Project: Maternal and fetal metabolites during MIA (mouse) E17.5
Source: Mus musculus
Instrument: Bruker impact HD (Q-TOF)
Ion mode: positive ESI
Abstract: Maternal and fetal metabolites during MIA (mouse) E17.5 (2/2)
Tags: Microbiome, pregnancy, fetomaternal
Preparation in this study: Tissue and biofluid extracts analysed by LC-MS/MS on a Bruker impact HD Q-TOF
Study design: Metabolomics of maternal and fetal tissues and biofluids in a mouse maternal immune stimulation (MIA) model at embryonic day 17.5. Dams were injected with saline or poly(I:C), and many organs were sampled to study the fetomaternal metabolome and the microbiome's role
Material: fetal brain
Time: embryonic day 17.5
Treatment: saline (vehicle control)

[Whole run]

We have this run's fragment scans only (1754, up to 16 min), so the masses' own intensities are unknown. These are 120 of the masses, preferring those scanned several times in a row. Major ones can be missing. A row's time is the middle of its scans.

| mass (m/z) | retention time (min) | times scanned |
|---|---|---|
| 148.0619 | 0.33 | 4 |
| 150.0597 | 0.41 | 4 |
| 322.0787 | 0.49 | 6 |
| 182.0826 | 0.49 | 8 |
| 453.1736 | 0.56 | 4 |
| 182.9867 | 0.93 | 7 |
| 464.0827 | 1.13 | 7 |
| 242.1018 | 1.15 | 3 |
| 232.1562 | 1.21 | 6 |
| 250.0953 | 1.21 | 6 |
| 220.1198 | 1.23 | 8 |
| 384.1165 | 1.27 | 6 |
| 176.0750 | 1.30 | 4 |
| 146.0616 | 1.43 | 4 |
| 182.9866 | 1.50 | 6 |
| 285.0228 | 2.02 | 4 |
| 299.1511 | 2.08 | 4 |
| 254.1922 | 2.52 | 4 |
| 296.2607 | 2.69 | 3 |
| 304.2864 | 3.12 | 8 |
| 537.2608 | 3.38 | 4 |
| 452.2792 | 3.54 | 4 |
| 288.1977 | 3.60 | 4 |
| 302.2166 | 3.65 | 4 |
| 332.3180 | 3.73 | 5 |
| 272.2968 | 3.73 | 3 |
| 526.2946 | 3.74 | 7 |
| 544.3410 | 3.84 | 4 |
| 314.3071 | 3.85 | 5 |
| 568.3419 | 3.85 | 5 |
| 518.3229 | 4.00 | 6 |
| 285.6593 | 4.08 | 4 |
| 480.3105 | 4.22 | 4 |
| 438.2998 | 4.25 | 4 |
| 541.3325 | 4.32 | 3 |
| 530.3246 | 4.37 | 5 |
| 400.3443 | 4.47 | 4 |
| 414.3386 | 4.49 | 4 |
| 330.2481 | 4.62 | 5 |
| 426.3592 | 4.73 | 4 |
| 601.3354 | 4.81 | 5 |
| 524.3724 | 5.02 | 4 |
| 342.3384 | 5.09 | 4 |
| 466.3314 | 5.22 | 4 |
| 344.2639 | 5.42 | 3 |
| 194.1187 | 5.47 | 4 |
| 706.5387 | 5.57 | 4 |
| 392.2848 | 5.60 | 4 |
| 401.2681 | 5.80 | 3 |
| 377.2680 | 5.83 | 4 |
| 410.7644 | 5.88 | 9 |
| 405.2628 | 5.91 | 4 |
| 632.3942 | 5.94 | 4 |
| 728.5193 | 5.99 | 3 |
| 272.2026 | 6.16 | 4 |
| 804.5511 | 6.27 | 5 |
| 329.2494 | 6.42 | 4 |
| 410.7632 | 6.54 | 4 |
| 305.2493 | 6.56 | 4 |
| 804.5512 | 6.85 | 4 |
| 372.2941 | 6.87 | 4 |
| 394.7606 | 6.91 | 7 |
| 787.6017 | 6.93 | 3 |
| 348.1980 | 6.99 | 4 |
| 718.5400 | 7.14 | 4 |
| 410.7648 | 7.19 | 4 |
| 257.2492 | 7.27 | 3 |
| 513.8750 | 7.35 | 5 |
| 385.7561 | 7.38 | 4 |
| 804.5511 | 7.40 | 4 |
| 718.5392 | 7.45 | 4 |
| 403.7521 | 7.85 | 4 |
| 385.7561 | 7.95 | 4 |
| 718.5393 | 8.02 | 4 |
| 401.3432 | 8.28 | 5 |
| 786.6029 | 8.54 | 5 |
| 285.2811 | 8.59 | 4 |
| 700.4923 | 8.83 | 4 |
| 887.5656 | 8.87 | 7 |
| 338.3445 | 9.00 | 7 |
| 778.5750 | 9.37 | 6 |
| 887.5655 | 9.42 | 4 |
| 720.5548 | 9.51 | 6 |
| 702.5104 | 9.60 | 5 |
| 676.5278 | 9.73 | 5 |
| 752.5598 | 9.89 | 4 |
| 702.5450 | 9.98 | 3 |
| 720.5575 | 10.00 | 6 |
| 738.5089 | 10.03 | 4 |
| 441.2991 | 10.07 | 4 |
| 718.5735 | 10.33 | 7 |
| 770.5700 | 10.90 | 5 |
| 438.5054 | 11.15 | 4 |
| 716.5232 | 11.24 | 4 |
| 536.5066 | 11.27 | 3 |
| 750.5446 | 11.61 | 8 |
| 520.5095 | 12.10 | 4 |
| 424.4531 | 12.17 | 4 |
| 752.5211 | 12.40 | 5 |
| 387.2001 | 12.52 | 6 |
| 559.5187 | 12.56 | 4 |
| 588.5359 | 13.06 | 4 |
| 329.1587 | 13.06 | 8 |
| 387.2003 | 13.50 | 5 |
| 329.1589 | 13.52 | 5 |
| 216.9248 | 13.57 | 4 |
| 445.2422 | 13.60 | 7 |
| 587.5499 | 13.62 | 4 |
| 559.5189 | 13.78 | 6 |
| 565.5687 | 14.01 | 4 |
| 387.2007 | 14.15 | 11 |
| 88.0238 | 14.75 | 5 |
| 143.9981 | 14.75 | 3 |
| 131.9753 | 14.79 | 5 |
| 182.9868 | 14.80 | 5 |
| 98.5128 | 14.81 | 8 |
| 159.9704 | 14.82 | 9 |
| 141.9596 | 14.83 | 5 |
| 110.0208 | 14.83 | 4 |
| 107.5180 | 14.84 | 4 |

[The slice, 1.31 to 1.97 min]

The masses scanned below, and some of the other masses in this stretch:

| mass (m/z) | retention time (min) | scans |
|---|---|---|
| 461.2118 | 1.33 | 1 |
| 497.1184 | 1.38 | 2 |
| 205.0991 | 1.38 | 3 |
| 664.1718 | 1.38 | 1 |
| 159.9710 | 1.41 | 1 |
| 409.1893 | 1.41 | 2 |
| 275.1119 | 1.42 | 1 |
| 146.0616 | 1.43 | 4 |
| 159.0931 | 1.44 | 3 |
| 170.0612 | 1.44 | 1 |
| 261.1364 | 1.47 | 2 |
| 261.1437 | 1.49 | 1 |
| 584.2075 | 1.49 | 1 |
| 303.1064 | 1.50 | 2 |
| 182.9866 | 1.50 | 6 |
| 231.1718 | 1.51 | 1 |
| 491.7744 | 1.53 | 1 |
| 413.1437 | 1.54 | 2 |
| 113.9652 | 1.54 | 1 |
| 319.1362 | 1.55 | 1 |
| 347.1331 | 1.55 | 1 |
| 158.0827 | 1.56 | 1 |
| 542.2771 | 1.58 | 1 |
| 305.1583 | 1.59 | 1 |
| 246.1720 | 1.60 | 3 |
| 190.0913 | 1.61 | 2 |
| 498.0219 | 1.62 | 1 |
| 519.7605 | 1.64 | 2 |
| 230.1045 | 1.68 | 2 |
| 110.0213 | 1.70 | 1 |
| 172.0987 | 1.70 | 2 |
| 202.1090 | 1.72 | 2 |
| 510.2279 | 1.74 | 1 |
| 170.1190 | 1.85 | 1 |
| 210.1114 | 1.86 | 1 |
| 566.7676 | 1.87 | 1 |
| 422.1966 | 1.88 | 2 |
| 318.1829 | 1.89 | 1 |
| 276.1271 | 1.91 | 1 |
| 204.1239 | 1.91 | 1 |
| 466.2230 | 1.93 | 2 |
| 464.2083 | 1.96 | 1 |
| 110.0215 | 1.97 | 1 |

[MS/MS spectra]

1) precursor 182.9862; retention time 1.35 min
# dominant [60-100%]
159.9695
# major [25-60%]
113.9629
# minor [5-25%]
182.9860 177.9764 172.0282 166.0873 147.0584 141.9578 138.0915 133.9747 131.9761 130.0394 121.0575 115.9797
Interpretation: Likely inorganic or metal-containing ion.

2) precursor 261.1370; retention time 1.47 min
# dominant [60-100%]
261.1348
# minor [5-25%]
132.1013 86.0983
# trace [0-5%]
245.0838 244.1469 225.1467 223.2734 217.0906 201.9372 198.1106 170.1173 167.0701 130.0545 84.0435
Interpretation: Fragments with one fitting formula: 86.0983 C5H12N+. Commonly read as 86.0983 (leucine or isoleucine immonium), though other structures fit.

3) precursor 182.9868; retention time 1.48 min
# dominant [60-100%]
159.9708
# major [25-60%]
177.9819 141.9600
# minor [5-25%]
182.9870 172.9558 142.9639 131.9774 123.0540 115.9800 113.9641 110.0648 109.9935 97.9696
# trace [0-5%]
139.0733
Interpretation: Likely inorganic or metal-containing ion.

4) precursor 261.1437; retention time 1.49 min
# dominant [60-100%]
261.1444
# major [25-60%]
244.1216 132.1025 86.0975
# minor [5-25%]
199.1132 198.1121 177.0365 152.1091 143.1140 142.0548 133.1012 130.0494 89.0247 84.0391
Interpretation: Tentatively gamma-Glutamylleucine, CC(C)CC(NC(=O)CCC(N)C(=O)O)C(=O)O or a related isomer (C11H20N2O5, [M+H]+). Likely class: Carboxylic acids and derivatives.
Structure candidates for C11H20N2O5 [M+H]+, most likely first: gamma-Glutamylleucine, CC(C)CC(NC(=O)CCC(N)C(=O)O)C(=O)O 44%; gamma-Glu-Ile, CCC(C)C(NC(=O)CCC(N)C(=O)O)C(=O)O 30%; 2-[[(4S)-4-amino-4-carboxybutanoyl]amino]hexanoic acid, CCCCC(NC(=O)CCC(N)C(=O)O)C(=O)O 7%; something else 19%
Peak assignments: 86.0975: C5H12N+; 89.0247: C3H5O3+; 130.0494: C5H8NO3+; 132.1025: C6H14NO2+; 133.1012: C10H13+; 152.1091: C9H14NO+; 198.1121: C10H16NO3+ loss of CH5NO2; 244.1216: C11H18NO5+ loss of NH3; 261.1444: precursor

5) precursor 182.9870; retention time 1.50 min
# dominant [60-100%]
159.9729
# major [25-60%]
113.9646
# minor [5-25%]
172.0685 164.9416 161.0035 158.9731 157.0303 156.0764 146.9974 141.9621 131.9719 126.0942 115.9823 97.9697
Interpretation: Likely inorganic or metal-containing ion.

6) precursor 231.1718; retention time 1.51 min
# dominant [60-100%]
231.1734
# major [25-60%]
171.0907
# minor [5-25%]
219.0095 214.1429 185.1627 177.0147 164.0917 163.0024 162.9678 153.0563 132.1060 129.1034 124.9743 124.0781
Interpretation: Ion formula probably C11H23N2O3+. This scan alone may not settle the call.

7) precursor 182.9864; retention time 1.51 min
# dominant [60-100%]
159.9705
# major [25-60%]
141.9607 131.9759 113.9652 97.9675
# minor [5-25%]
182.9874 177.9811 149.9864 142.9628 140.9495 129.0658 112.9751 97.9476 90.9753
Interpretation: Likely inorganic or metal-containing ion.

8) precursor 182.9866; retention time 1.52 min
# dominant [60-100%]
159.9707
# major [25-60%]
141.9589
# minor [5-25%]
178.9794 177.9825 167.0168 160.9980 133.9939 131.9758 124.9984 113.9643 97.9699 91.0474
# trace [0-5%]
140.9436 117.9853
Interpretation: Likely inorganic or metal-containing ion.

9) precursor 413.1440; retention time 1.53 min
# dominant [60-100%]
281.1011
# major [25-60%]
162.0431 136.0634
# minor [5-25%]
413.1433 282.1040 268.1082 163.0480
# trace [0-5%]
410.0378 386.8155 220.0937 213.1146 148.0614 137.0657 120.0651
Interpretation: Formula C15H20N6O8, ion [M+H]+. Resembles N6-Threonylcarbamoyladenosine (OC1C(O)C(CO)OC1n1cnc2c(NC(=O)NC(C(=O)O)C(C)O)ncnc21) but not peak for peak; possibly an isomer. Belongs to Nucleosides, nucleotides, and analogues / Purine nucleosides.
Peak assignments: 136.0634: C5H6N5+; 281.1011: C10H13N6O4+; 413.1433: precursor

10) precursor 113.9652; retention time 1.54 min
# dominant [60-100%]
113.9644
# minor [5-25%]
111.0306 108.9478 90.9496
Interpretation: Likely iron adduct ion: FeC2H4NO+. This scan alone may not settle the call.

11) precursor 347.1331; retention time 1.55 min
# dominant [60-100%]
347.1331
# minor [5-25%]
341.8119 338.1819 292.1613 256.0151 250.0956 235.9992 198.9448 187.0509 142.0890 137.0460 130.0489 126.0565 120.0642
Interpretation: Fragments with one fitting formula: 126.0565 C6H8NO2+.

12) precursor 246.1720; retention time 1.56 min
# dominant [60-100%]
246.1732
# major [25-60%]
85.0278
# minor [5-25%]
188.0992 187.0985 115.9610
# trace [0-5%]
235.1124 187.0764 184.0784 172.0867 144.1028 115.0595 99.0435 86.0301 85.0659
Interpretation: Ion formula probably C12H24NO4+.
Peak assignments: 85.0278: C4H5O2+; 85.0659: C5H9O+; 99.0435: C5H7O2+; 144.1028: C7H14NO2+; 187.0985: C9H15O4+ loss of C3H9N; 246.1732: precursor

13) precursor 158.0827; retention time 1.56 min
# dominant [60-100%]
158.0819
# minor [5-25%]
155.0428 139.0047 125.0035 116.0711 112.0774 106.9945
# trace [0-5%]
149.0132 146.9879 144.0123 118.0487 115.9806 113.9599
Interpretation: Composition C7H12NO3+; not identified further. This scan alone may not settle the call.

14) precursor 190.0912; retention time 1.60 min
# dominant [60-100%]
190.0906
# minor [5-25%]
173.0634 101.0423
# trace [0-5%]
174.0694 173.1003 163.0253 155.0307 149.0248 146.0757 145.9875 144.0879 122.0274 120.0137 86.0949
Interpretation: [M+H]+ of C8H15NO2S; best candidate, uncertain: 2-(2-methylpropyl)-1,3-thiazolidine-4-carboxylic acid, CC(C)CC1NC(C(=O)O)CS1. Likely class: Carboxylic acids and derivatives. This scan alone may not settle the call.
Structure candidates for C8H15NO2S [M+H]+, most likely first: 2-(2-methylpropyl)-1,3-thiazolidine-4-carboxylic acid, CC(C)CC1NC(C(=O)O)CS1 61%; 2-butan-2-yl-1,3-thiazolidine-4-carboxylic acid, CCC(C)C1NC(C(=O)O)CS1 4%; something else 35%
Peak assignments: 101.0423: C5H9S+ loss of C3H7NO2; 122.0274: C3H8NO2S+ loss of C5H8; 173.0634: C8H13O2S+ loss of NH3; 190.0906: precursor

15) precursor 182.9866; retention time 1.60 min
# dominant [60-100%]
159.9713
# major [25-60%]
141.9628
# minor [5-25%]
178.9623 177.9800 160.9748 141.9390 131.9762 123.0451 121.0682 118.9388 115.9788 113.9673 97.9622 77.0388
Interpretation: Likely inorganic or metal-containing ion.

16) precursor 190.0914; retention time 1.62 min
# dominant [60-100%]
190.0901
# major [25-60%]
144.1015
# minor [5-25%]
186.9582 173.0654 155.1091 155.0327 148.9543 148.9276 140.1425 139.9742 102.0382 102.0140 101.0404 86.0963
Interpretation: Ion C8H16NO2S+, likely [M+H]+ of C8H15NO2S; structure open. This scan alone may not settle the call.
Peak assignments: 86.0963: C5H12N+; 101.0404: C8H5+; 102.0382: C4H8NS+ loss of C4H8O2; 144.1015: C7H14NO2+ loss of CH2S; 173.0654: C8H13O2S+ loss of NH3; 190.0901: precursor

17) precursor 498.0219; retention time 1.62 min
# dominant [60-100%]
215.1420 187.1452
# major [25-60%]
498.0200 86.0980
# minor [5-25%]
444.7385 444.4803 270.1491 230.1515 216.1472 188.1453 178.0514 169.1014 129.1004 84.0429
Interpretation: Fragments with one fitting formula: 86.0980 C5H12N+. Commonly read as 86.0980 (leucine or isoleucine immonium), though other structures fit.

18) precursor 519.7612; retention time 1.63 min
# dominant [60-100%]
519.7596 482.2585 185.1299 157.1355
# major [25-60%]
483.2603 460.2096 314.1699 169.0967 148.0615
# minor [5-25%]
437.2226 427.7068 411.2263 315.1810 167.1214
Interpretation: Fragments with one fitting formula: 157.1355 C8H17N2O+.

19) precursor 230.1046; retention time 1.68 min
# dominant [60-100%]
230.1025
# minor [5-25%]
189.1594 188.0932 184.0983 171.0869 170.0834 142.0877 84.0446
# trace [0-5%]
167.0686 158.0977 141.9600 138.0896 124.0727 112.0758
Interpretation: Ion formula probably C10H16NO5+. This scan alone may not settle the call.

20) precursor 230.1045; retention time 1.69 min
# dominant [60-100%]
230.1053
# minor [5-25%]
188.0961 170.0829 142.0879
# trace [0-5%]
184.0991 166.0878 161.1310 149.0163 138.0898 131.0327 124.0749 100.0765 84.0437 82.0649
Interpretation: Ion formula probably C10H16NO5+. This scan alone may not settle the call.
Peak assignments: 82.0649: C5H8N+; 84.0437: C4H6NO+; 100.0765: C5H10NO+; 142.0879: C7H12NO2+ loss of C3H4O3; 166.0878: C9H12NO2+ loss of CH2O2 + H2O; 170.0829: C8H12NO3+ loss of C2H4O2; 184.0991: C9H14NO3+ loss of CH2O2; 230.1053: precursor

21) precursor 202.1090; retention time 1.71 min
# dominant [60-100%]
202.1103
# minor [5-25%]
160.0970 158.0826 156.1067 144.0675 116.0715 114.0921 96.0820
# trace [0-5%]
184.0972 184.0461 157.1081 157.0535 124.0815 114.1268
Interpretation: Ion formula probably C9H16NO4+.
Peak assignments: 96.0820: C6H10N+; 114.0921: C6H12NO+ loss of C3H4O3; 116.0715: C5H10NO2+ loss of C4H6O2; 144.0675: C6H10NO3+ loss of C3H6O; 158.0826: C7H12NO3+ loss of C2H4O; 160.0970: C7H14NO3+ loss of C2H2O; 184.0972: C9H14NO3+ loss of H2O; 202.1103: precursor

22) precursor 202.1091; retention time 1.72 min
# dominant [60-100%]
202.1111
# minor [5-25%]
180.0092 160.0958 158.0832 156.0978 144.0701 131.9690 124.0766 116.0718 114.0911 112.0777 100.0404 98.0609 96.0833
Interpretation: Fragments with one fitting formula: 116.0718 C5H10NO2+, 112.0777 C6H10NO+, 100.0404 C4H6NO2+.

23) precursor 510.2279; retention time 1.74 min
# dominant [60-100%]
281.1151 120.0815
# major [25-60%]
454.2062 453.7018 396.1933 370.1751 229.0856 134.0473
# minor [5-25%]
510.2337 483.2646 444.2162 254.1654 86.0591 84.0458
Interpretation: Fragments with one fitting formula: 120.0815 C8H10N+, 84.0458 C4H6NO+. Commonly read as 120.0815 (phenylalanine immonium), 84.0458 (glutamate or glutamine fragment), though other structures fit.

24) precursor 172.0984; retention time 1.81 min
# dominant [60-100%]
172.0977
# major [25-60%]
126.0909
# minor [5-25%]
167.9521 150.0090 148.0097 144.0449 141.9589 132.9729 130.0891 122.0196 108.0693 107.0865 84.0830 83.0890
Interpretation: Ion C8H14NO3+, likely [M+H]+ of C8H13NO3; structure open.

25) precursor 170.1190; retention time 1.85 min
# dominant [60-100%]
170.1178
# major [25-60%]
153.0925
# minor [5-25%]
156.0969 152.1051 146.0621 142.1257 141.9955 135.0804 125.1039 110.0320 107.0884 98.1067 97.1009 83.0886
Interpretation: Ion formula probably C9H16NO2+.

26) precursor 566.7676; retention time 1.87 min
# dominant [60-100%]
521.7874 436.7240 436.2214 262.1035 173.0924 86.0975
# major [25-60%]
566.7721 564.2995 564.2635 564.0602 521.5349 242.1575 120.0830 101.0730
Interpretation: Fragments with one fitting formula: 101.0730 C4H9N2O+, 86.0975 C5H12N+. Commonly read as 86.0975 (leucine or isoleucine immonium), though other structures fit.

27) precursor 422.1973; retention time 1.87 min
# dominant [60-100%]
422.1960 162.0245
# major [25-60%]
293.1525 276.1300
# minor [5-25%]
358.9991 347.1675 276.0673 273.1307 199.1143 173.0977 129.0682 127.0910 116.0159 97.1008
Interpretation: Ion C17H32N3O7S+, likely [M+H]+ of C17H31N3O7S; structure open. Likely class: Carboxylic acids and derivatives.
Structure candidates for C17H31N3O7S [M+H]+, most likely first: CCCC(C)(CCO)SCC(NC(=O)CCC(N)C(=O)O)C(=O)NCC(=O)O 14%; CCCCC(CCO)SCC(NC(=O)CCC(N)C(=O)O)C(=O)NCC(=O)O (in silico) 11%; something else 75%
Peak assignments: 97.1008: C7H13+; 116.0159: C4H6NOS+; 173.0977: C12H13O+; 199.1143: C14H15O+; 276.0673: C9H14N3O5S+; 276.1300: C12H22NO4S+; 347.1675: C15H27N2O5S+ loss of C2H5NO2; 422.1960: precursor

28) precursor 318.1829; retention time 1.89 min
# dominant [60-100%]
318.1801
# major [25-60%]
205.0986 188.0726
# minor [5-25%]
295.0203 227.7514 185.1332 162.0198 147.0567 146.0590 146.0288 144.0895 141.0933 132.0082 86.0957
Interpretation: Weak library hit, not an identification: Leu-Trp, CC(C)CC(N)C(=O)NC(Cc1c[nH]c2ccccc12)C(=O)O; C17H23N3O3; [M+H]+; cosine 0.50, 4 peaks. Candidate ion formulas, none certain: C17H24N3O3+ 0.14. Fragments with one fitting formula: 141.0933 C8H13O2+, 86.0957 C5H12N+. Commonly read as 86.0957 (leucine or isoleucine immonium), though other structures fit.

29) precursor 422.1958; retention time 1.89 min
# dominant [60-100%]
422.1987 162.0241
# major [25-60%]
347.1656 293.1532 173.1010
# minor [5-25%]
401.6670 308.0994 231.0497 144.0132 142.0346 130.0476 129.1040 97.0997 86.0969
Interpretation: Ion C17H32N3O7S+, likely [M+H]+ of C17H31N3O7S; structure open. This scan alone may not settle the call.
Structure candidates for C17H31N3O7S [M+H]+, most likely first: CCCC(C)(CCO)SCC(NC(=O)CCC(N)C(=O)O)C(=O)NCC(=O)O 10%; CCCCC(CCO)SCC(NC(=O)CCC(N)C(=O)O)C(=O)NCC(=O)O (in silico) 8%; something else 82%
Peak assignments: 86.0969: C5H12N+; 129.1040: C6H13N2O+; 142.0346: C2H8NO6+; 144.0132: C5H6NO2S+; 162.0241: C5H8NO3S+; 173.1010: C9H17OS+; 293.1532: C12H25N2O4S+; 308.0994: C15H18NO4S+; 347.1656: C15H27N2O5S+ loss of C2H5NO2; 422.1987: precursor

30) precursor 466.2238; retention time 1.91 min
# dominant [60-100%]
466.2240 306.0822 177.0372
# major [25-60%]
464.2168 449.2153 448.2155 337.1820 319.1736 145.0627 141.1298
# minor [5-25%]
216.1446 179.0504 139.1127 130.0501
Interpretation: Tentatively CCCCCC(O)C(CCO)SCC(NC(=O)CCC(N)C(=O)O)C(=O)NCC(=O)O or a related isomer (C19H35N3O8S, [M+H]+). This scan alone may not settle the call.
Structure candidates for C19H35N3O8S [M+H]+, most likely first: CCCCCC(O)C(CCO)SCC(NC(=O)CCC(N)C(=O)O)C(=O)NCC(=O)O 28%; something else 72%
Peak assignments: 130.0501: C5H8NO3+; 139.1127: C9H15O+; 145.0627: C5H9N2O3+; 177.0372: C10H9OS+; 216.1446: C11H22NOS+; 337.1820: C14H29N2O5S+; 448.2155: C19H34N3O7S+ loss of H2O

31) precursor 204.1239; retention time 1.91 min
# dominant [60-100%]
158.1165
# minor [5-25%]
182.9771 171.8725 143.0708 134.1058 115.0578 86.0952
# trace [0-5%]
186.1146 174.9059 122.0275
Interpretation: Ion formula probably C9H18NO4+. This scan alone may not settle the call.

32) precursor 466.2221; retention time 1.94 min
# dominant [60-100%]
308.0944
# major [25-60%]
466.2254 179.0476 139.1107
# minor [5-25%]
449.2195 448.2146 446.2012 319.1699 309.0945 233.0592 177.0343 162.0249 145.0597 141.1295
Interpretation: Tentatively CCCCCC(O)C(CCO)SCC(NC(=O)CCC(N)C(=O)O)C(=O)NCC(=O)O or a related isomer (C19H35N3O8S, [M+H]+). Likely class: Carboxylic acids and derivatives.
Structure candidates for C19H35N3O8S [M+H]+, most likely first: CCCCCC(O)C(CCO)SCC(NC(=O)CCC(N)C(=O)O)C(=O)NCC(=O)O 35%; something else 65%
Peak assignments: 141.1295: C9H17O+; 179.0476: C8H7N2O3+; 308.0944: C10H18N3O6S+; 448.2146: C19H34N3O7S+ loss of H2O; 466.2254: precursor

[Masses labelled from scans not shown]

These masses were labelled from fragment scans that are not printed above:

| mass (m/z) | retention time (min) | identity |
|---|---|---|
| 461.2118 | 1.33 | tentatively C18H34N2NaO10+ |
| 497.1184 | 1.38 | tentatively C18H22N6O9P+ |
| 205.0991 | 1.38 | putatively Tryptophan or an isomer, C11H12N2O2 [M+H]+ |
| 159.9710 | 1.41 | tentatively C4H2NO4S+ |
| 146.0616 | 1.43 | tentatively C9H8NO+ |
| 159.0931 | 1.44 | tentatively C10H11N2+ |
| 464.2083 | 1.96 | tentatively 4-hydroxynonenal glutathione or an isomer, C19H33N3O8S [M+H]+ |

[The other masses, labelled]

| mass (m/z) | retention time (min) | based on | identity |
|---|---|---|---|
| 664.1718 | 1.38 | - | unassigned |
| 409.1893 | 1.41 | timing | probably [2M+H]+ of the molecule that gives 205.0991 (putatively Tryptophan or an isomer) |
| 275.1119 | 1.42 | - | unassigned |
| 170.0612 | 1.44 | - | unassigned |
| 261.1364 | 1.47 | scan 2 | unassigned |
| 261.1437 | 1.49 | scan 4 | tentatively gamma-Glutamylleucine or an isomer, C11H20N2O5 [M+H]+ |
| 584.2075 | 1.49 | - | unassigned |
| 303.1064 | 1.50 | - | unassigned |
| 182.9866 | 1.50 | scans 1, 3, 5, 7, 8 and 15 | probably an inorganic or metal-containing ion |
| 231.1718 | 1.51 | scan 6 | tentatively C11H23N2O3+ |
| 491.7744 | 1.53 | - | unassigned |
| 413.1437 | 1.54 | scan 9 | tentatively N6-Threonylcarbamoyladenosine or an isomer, C15H20N6O8 [M+H]+ |
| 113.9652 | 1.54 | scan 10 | probably an iron adduct ion |
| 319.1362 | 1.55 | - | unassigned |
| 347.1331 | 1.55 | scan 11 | unassigned |
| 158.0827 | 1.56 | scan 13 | probably C7H12NO3+ |
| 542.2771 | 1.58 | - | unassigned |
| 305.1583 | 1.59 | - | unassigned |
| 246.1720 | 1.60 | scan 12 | tentatively C12H24NO4+ |
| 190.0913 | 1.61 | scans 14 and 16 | tentatively 2-(2-methylpropyl)-1,3-thiazolidine-4-carboxylic acid, C8H15NO2S [M+H]+ |
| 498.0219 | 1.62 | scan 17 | unassigned |
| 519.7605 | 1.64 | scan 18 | unassigned |
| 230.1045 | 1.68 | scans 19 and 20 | tentatively C10H16NO5+ |
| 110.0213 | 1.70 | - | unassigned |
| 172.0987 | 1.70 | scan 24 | probably C8H13NO3 [M+H]+ |
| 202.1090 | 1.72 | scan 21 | tentatively C9H16NO4+ |
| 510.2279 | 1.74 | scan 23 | unassigned |
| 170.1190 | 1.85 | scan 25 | tentatively C9H16NO2+ |
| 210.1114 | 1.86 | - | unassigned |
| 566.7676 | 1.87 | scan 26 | unassigned |
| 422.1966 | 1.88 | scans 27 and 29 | probably C17H31N3O7S [M+H]+ |
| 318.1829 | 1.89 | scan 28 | unassigned |
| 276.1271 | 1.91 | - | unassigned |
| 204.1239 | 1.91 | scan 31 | tentatively C9H18NO4+ |
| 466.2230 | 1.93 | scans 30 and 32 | tentatively CCCCCC(O)C(CCO)SCC(NC(=O)CCC(N)C(=O)O)C(=O)NCC(=O)O or an isomer, C19H35N3O8S [M+H]+ |
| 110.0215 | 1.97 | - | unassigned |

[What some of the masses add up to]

- At 1.38 min, 2 masses probably come from one molecule, putatively Tryptophan or an isomer (C11H12N2O2): 205.0991 [M+H]+ and 409.1893 [2M+H]+.